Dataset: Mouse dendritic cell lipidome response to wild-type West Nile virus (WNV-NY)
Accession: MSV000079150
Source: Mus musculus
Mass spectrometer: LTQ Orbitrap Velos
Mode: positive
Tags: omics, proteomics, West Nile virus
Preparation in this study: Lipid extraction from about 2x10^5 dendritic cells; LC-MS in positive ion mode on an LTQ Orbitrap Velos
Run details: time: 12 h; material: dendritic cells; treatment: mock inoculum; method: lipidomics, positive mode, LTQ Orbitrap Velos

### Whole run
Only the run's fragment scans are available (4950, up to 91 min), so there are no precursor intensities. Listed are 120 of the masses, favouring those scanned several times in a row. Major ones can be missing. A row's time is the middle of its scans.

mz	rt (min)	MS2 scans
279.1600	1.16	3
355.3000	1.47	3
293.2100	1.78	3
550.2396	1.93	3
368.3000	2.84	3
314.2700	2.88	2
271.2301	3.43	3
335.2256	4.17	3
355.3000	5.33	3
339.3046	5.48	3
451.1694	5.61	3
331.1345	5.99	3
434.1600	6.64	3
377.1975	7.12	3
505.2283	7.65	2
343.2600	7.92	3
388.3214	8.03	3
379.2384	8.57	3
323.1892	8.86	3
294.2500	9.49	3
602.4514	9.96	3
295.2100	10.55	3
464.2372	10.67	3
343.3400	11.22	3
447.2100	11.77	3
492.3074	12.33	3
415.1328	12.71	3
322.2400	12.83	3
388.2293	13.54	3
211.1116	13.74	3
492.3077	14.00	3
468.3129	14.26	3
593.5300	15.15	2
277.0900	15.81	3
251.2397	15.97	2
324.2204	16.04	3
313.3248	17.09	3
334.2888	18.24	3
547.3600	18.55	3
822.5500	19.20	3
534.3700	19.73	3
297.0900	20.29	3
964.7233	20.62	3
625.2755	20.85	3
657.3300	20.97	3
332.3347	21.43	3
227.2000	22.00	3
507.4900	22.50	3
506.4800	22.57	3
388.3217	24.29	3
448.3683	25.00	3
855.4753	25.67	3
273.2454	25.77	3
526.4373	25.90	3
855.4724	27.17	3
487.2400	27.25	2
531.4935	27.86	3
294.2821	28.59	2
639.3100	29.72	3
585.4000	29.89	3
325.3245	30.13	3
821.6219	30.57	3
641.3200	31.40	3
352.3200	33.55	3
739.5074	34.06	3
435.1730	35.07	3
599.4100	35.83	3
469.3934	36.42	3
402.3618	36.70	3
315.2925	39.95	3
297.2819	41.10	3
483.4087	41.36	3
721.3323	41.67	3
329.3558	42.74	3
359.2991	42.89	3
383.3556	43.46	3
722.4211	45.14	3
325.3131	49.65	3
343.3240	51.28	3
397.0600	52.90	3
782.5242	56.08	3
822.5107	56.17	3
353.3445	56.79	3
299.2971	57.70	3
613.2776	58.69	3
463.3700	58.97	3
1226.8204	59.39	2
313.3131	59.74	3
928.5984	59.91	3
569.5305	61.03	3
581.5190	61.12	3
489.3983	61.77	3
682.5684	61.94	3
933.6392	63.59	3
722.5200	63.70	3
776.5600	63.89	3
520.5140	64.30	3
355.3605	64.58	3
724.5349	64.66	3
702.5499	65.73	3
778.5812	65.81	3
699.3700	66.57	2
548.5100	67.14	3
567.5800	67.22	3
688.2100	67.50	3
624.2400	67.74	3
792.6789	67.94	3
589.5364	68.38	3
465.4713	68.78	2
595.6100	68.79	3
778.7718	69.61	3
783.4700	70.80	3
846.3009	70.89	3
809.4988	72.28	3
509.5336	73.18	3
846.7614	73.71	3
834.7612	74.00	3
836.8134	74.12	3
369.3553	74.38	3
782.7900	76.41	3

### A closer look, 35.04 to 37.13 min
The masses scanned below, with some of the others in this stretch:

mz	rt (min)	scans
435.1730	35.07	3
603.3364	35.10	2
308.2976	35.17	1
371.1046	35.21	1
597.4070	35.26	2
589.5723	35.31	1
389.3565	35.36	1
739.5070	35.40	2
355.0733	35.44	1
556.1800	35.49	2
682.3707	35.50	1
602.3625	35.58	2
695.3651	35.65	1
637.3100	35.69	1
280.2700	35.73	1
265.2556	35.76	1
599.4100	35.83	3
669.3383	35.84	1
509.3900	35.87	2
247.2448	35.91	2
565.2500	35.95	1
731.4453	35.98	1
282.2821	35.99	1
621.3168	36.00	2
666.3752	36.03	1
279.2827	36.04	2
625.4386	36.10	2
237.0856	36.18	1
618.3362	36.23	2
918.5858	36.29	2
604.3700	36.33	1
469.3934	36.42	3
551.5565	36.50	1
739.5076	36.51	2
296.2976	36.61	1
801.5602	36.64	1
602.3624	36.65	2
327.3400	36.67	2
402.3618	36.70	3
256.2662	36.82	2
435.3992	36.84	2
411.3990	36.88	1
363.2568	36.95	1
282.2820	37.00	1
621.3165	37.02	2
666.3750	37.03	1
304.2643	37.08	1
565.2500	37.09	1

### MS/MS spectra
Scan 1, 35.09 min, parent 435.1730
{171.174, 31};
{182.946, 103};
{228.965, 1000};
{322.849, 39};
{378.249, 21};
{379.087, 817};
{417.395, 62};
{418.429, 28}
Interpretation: Best ion formula, uncertain: C19H33O7P2+. A better scan would help confirm this.

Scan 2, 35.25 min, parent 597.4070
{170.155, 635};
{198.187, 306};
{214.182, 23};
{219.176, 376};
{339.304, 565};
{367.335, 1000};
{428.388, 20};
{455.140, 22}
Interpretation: [M+NH4]+ of C34H49N3O5; best candidate, uncertain: Cn1c(=O)n(Cc2cc(C(C)(C)C)c(O)c(C(C)(C)C)c2)c(=O)n(Cc2cc(C(C)(C)C)c(O)c(C(C)(C)C)c2)c1=O. Another ion of the same compound would help confirm this.
Peak assignments: 367.335 C22H43N2O2+ | 339.304 C20H39N2O2+ | 219.176 C15H23O+ | 198.187 C12H24NO+ | 170.155 C10H20NO+

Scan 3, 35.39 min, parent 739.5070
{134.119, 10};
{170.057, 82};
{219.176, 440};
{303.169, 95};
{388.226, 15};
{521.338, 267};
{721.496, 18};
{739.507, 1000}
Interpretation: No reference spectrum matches. Candidate ion formulas, none certain: C42H67N4O7+, score 0.26. By mass alone: 170.057 C6H8N3O3+.

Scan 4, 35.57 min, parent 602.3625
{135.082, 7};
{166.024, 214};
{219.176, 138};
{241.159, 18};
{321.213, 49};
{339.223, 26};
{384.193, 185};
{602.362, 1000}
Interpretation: Tentatively Cn1c(=O)n(Cc2cc(C(C)(C)C)c(O)c(C(C)(C)C)c2)c(=O)n(Cc2cc(C(C)(C)C)c(O)c(C(C)(C)C)c2)c1=O or a related isomer (C34H49N3O5, [M+Na]+).
Ranked candidates for C34H49N3O5 [M+Na]+: Cn1c(=O)n(Cc2cc(C(C)(C)C)c(O)c(C(C)(C)C)c2)c(=O)n(Cc2cc(C(C)(C)C)c(O)c(C(C)(C)C)c2)c1=O 0.45 | something else 0.55
Peak assignments: 602.362 precursor | 384.193 C19H27N3NaO4+ | 339.223 C22H29NO2+• | 321.213 C22H27NO+• | 241.159 C15H22NaO+ | 219.176 C15H23O+ | 166.024 C4H5N3NaO3+

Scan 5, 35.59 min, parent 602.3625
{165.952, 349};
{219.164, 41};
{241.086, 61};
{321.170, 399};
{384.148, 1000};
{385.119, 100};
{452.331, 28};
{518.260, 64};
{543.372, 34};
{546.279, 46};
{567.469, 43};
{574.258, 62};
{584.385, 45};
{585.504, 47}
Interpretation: [M+Na]+ of C34H49N3O5, probably Cn1c(=O)n(Cc2cc(C(C)(C)C)c(O)c(C(C)(C)C)c2)c(=O)n(Cc2cc(C(C)(C)C)c(O)c(C(C)(C)C)c2)c1=O. A better scan would help confirm this.
Ranked candidates for C34H49N3O5 [M+Na]+: Cn1c(=O)n(Cc2cc(C(C)(C)C)c(O)c(C(C)(C)C)c2)c(=O)n(Cc2cc(C(C)(C)C)c(O)c(C(C)(C)C)c2)c1=O 0.73 | something else 0.27
Peak assignments: 321.170 C16H26NaO5+ | 241.086 C13H14NaO3+

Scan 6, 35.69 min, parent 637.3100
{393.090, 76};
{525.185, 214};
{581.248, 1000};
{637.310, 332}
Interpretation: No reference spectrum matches. Candidate ion formulas, none certain: C33H49O10S+, score 0.16; C29H49O15+, score 0.15. Neutral losses: C4H8 to 581.248.

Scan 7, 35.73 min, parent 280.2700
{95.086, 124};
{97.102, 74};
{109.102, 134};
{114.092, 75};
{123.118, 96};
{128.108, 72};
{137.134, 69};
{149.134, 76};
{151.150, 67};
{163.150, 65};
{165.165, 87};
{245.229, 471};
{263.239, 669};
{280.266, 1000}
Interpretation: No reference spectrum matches. Formula: undetermined.

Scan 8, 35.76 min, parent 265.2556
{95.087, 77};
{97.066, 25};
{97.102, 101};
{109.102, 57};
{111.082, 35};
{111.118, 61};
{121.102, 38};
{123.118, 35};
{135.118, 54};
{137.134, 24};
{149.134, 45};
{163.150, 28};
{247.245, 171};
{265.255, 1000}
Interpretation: Composition C18H33O+; not identified further. Likely class: Fatty Acyls.
Peak assignments: 265.255 precursor | 247.245 C18H31+ (H2O lost) | 163.150 C12H19+ | 149.134 C11H17+ | 137.134 C10H17+ | 135.118 C10H15+ | 123.118 C9H15+ | 121.102 C9H13+ | 111.118 C8H15+ | 111.082 C7H11O+ | 109.102 C8H13+ | 97.102 C7H13+ | 97.066 C6H9O+ | 95.087 C7H11+

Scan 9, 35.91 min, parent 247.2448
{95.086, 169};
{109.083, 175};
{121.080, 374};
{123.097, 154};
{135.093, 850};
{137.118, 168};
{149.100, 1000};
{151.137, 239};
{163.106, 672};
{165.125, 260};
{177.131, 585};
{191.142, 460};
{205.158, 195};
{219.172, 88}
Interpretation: Composition C18H31+; not identified further. A better scan would help confirm this. Some main peaks are unassigned, so the spectrum may be mixed.

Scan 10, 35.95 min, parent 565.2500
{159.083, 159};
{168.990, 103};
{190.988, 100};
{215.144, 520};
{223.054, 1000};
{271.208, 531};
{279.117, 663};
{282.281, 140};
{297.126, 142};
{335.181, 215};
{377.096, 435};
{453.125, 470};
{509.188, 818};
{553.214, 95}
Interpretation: Best ion formula, uncertain: C29H43O7P2+.
Peak assignments: 509.188 C25H35O7P2+ (C4H8 lost) | 453.125 C21H27O7P2+ | 377.096 C15H23O7P2+ | 279.117 C15H20O3P+ | 271.208 C19H27O+ | 223.054 C11H12O3P+ | 215.144 C15H19O+

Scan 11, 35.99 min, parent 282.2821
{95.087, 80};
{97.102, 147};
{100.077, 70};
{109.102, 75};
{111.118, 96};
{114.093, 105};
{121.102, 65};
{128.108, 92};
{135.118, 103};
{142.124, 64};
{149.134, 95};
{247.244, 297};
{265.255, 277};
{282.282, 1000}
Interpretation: A weak lead: FA 18:1 amide, C18H35NO, [M+H]+.
Peak assignments: 282.282 precursor | 265.255 C18H33O+ (NH3 lost) | 247.244 C18H31+ (H2O + NH3 lost) | 149.134 C11H17+ | 142.124 C8H16NO+ | 135.118 C10H15+ | 128.108 C7H14NO+ | 121.102 C9H13+ | 114.093 C6H12NO+ | 111.118 C8H15+ | 109.102 C8H13+ | 100.077 C5H10NO+ | 97.102 C7H13+ | 95.087 C7H11+

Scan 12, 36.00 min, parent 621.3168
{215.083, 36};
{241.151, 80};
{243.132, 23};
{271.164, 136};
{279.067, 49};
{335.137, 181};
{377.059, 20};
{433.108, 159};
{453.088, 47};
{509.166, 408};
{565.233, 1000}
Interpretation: Composition C33H51O7P2+; not identified further. A better scan would help confirm this. Some main peaks are unassigned, so the spectrum may be mixed.

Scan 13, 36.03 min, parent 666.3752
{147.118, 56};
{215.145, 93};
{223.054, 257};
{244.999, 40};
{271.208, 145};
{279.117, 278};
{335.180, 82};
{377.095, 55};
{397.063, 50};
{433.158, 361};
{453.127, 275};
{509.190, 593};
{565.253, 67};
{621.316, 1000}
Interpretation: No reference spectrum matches. Candidate ion formulas, none certain: C35H58NO7P2+, score 0.33. Neutral losses: C2H7N to 621.316. By mass alone: 147.118 C11H15+.

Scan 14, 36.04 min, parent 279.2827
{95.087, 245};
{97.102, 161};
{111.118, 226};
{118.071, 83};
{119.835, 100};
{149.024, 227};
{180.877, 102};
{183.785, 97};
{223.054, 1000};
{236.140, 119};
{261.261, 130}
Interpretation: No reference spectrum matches. Formula: undetermined. By mass alone: 111.118 C8H15+.

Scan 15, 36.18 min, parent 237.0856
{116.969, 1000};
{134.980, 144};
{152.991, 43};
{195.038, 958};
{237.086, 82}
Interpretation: Reads as calcium adduct ion (CaC8H21O3S+).

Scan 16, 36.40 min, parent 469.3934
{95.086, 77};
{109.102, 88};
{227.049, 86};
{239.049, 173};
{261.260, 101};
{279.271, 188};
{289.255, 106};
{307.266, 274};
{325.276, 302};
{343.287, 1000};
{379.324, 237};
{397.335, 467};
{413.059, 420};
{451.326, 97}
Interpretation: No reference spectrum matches. Formula: undetermined. By mass alone: 109.102 C8H13+, 95.086 C7H11+.

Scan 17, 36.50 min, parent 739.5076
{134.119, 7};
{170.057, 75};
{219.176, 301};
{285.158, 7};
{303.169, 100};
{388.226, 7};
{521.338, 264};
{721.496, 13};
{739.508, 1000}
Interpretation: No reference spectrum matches. Candidate ion formulas, none certain: C42H67N4O7+, score 0.32. By mass alone: 170.057 C6H8N3O3+.

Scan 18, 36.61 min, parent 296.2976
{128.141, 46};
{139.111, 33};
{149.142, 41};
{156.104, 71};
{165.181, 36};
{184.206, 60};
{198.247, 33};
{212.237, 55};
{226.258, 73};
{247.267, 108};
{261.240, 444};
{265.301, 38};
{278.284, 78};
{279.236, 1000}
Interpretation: Composition C19H38NO+; not identified further. A better scan would help confirm this. Some main peaks are unassigned, so the spectrum may be mixed.

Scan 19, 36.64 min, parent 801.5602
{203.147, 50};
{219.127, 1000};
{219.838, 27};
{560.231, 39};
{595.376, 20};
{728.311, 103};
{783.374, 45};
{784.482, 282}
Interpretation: Best ion formula, uncertain: C48H73N4O6+. Another ion of the same compound would help confirm this.
Peak assignments: 219.127 C13H17NO2+•

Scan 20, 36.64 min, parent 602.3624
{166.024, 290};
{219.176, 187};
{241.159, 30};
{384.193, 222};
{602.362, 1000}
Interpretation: Tentatively Cn1c(=O)n(Cc2cc(C(C)(C)C)c(O)c(C(C)(C)C)c2)c(=O)n(Cc2cc(C(C)(C)C)c(O)c(C(C)(C)C)c2)c1=O or a related isomer (C34H49N3O5, [M+Na]+).
Ranked candidates for C34H49N3O5 [M+Na]+: Cn1c(=O)n(Cc2cc(C(C)(C)C)c(O)c(C(C)(C)C)c2)c(=O)n(Cc2cc(C(C)(C)C)c(O)c(C(C)(C)C)c2)c1=O 0.46 | something else 0.54
Peak assignments: 602.362 precursor | 384.193 C19H27N3NaO4+ | 241.159 C15H22NaO+ | 219.176 C15H23O+ | 166.024 C4H5N3NaO3+

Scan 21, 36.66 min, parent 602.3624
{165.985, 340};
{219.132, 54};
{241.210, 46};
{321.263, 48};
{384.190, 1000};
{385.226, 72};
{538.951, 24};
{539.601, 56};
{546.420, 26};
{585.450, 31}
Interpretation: Composition C34H49N3NaO5+; not identified further. A better scan would help confirm this.

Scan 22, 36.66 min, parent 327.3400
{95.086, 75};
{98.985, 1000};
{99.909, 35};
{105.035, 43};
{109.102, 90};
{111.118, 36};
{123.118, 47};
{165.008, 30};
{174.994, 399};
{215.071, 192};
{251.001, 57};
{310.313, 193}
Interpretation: Composition C20H43N2O+; not identified further. A better scan would help confirm this.

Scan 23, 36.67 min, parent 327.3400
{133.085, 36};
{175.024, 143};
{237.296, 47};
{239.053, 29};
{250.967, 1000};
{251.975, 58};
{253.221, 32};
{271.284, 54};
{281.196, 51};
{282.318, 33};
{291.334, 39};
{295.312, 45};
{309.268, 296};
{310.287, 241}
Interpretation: Composition C20H43N2O+; not identified further. A better scan would help confirm this. Some main peaks are unassigned, so the spectrum may be mixed.

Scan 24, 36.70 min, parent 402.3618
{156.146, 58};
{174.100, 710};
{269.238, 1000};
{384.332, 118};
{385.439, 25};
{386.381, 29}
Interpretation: Likely formula C23H47NO4 ([M+H]+, ion C23H48NO4+). A better scan would help confirm this.

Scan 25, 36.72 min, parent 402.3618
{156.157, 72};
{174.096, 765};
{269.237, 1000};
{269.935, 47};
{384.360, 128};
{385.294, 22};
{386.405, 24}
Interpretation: Best ion formula, uncertain: C23H48NO4+.
Ranked candidates for C23H44O4 [M+NH4]+: 22-methoxy-22-oxodocosanoic acid, COC(=O)CCCCCCCCCCCCCCCCCCCCC(=O)O 0.12 | something else 0.88

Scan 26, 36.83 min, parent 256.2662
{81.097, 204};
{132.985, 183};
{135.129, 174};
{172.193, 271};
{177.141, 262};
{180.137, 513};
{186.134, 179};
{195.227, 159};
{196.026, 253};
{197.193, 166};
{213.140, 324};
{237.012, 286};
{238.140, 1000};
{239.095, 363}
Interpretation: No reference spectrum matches. Formula: undetermined. Neutral losses: C3H9N to 197.193.

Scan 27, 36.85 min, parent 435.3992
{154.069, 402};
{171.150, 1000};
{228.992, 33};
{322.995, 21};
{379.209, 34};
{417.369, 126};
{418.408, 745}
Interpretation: Composition C27H51N2O2+; not identified further. A better scan would help confirm this. Some main peaks are unassigned, so the spectrum may be mixed.

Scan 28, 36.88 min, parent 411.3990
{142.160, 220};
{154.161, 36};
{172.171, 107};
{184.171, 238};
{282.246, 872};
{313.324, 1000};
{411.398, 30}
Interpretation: Likely formula C25H50N2O2 ([M+H]+, ion C25H51N2O2+). Likely class: Fatty Acyls.
Peak assignments: 411.398 precursor | 313.324 C19H41N2O+ (C6H10O lost) | 282.246 C17H32NO2+ | 184.171 C11H22NO+ | 172.171 C10H22NO+ | 142.160 C9H20N+

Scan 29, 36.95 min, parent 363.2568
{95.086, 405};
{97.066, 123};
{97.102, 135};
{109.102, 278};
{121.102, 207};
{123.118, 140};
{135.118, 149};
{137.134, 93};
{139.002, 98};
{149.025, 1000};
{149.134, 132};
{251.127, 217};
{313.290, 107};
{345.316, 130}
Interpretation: Likely formula C22H34O4 ([M+H]+, ion C22H35O4+).
Peak assignments: 149.134 C11H17+ | 149.025 C8H5O3+ | 137.134 C10H17+ | 135.118 C10H15+ | 123.118 C9H15+ | 121.102 C9H13+ | 109.102 C8H13+ | 97.102 C7H13+ | 97.066 C6H9O+ | 95.086 C7H11+

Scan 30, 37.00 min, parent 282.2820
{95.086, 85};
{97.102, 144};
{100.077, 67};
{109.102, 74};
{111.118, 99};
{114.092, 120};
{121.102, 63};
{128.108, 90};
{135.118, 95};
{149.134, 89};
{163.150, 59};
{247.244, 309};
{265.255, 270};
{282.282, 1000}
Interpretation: A weak lead: FA 18:1 amide, C18H35NO, [M+H]+.
Peak assignments: 282.282 precursor | 265.255 C18H33O+ (NH3 lost) | 247.244 C18H31+ (H2O + NH3 lost) | 149.134 C11H17+ | 135.118 C10H15+ | 128.108 C7H14NO+ | 121.102 C9H13+ | 114.092 C6H12NO+ | 111.118 C8H15+ | 109.102 C8H13+ | 100.077 C5H10NO+ | 97.102 C7H13+ | 95.086 C7H11+

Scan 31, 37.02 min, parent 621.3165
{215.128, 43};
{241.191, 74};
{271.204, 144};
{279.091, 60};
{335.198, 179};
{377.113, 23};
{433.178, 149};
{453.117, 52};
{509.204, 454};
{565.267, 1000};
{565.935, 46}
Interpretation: Composition C33H51O7P2+; not identified further. A better scan would help confirm this.

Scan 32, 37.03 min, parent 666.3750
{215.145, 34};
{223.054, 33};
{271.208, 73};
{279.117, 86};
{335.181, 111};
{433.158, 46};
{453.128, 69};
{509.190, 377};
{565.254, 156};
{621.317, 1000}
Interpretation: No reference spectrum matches. Candidate ion formulas, none certain: C35H58NO7P2+, score 0.43. Neutral losses: C2H7N to 621.317.

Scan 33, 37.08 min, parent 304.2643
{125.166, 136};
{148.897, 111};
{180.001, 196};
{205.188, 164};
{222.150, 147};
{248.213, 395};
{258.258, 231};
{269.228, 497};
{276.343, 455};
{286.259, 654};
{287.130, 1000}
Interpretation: Composition C18H35NNaO+; not identified further. Another ion of the same compound would help confirm this.

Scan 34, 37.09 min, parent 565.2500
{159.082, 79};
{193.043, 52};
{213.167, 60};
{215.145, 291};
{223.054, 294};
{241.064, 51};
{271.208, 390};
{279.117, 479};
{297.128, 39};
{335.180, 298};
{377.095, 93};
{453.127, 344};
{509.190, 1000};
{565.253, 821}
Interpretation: Best ion formula, uncertain: C29H43O7P2+.
Peak assignments: 565.253 precursor | 509.190 C25H35O7P2+ (C4H8 lost) | 453.127 C21H27O7P2+ | 377.095 C15H23O7P2+ | 335.180 C19H28O3P+ | 279.117 C15H20O3P+ | 271.208 C19H27O+ | 241.064 C11H14O4P+ | 223.054 C11H12O3P+ | 215.145 C15H19O+ | 213.167 C16H21+ | 159.082 C11H11O+

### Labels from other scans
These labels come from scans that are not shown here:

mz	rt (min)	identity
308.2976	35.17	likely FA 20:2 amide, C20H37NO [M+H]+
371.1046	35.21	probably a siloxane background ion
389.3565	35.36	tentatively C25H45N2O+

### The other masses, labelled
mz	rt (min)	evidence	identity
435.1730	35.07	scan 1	tentatively C19H33O7P2+
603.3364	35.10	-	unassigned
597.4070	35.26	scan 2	tentatively Cn1c(=O)n(Cc2cc(C(C)(C)C)c(O)c(C(C)(C)C)c2)c(=O)n(Cc2cc(C(C)(C)C)c(O)c(C(C)(C)C)c2)c1=O, C34H49N3O5 [M+NH4]+, usually a lab contaminant
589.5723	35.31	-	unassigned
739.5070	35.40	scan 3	unassigned
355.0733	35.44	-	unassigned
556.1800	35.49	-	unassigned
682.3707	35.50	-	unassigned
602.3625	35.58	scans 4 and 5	likely Cn1c(=O)n(Cc2cc(C(C)(C)C)c(O)c(C(C)(C)C)c2)c(=O)n(Cc2cc(C(C)(C)C)c(O)c(C(C)(C)C)c2)c1=O, C34H49N3O5 [M+Na]+, usually a lab contaminant
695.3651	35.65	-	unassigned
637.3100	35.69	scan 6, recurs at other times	unassigned (perhaps background, or a peak's tail)
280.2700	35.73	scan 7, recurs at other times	unassigned (perhaps background, or a peak's tail)
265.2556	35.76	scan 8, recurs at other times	C18H33O+ (perhaps background, or a peak's tail)
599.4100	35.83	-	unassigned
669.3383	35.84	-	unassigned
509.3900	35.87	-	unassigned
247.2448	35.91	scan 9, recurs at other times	probably C18H31+ (the spectrum may be mixed) (perhaps background, or a peak's tail)
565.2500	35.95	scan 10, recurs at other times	tentatively C29H43O7P2+ (perhaps background, or a peak's tail)
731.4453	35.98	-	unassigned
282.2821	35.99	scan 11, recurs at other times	tentatively FA 18:1 amide, C18H35NO [M+H]+, usually a lab contaminant (perhaps background, or a peak's tail)
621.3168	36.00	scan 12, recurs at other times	probably C33H51O7P2+ (the spectrum may be mixed) (perhaps background, or a peak's tail)
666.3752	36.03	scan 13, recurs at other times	unassigned (perhaps background, or a peak's tail)
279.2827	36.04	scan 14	unassigned
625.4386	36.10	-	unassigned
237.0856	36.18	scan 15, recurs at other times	probably a calcium adduct ion (perhaps background, or a peak's tail)
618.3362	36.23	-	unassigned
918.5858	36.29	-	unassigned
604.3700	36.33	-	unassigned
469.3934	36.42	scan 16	unassigned
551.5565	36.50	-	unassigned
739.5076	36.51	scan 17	unassigned
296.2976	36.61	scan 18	probably C19H38NO+ (the spectrum may be mixed)
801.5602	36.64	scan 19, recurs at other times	tentatively C48H73N4O6+ (perhaps background, or a peak's tail)
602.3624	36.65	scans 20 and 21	tentatively Cn1c(=O)n(Cc2cc(C(C)(C)C)c(O)c(C(C)(C)C)c2)c(=O)n(Cc2cc(C(C)(C)C)c(O)c(C(C)(C)C)c2)c1=O or an isomer, C34H49N3O5 [M+Na]+, usually a lab contaminant
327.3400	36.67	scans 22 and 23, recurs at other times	probably C20H43N2O+ (perhaps background, or a peak's tail)
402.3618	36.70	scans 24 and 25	probably C23H47NO4 [M+H]+
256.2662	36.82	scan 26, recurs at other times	unassigned (perhaps background, or a peak's tail)
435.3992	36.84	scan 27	probably C27H51N2O2+ (the spectrum may be mixed)
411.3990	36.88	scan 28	probably C25H50N2O2 [M+H]+
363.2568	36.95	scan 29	probably C22H34O4 [M+H]+
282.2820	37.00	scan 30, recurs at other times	tentatively FA 18:1 amide, C18H35NO [M+H]+, usually a lab contaminant (perhaps background, or a peak's tail)
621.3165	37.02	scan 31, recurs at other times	probably C33H51O7P2+ (perhaps background, or a peak's tail)
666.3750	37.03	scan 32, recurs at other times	unassigned (perhaps background, or a peak's tail)
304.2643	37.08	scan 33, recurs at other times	probably C18H35NNaO+ (perhaps background, or a peak's tail)
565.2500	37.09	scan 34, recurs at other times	tentatively C29H43O7P2+ (perhaps background, or a peak's tail)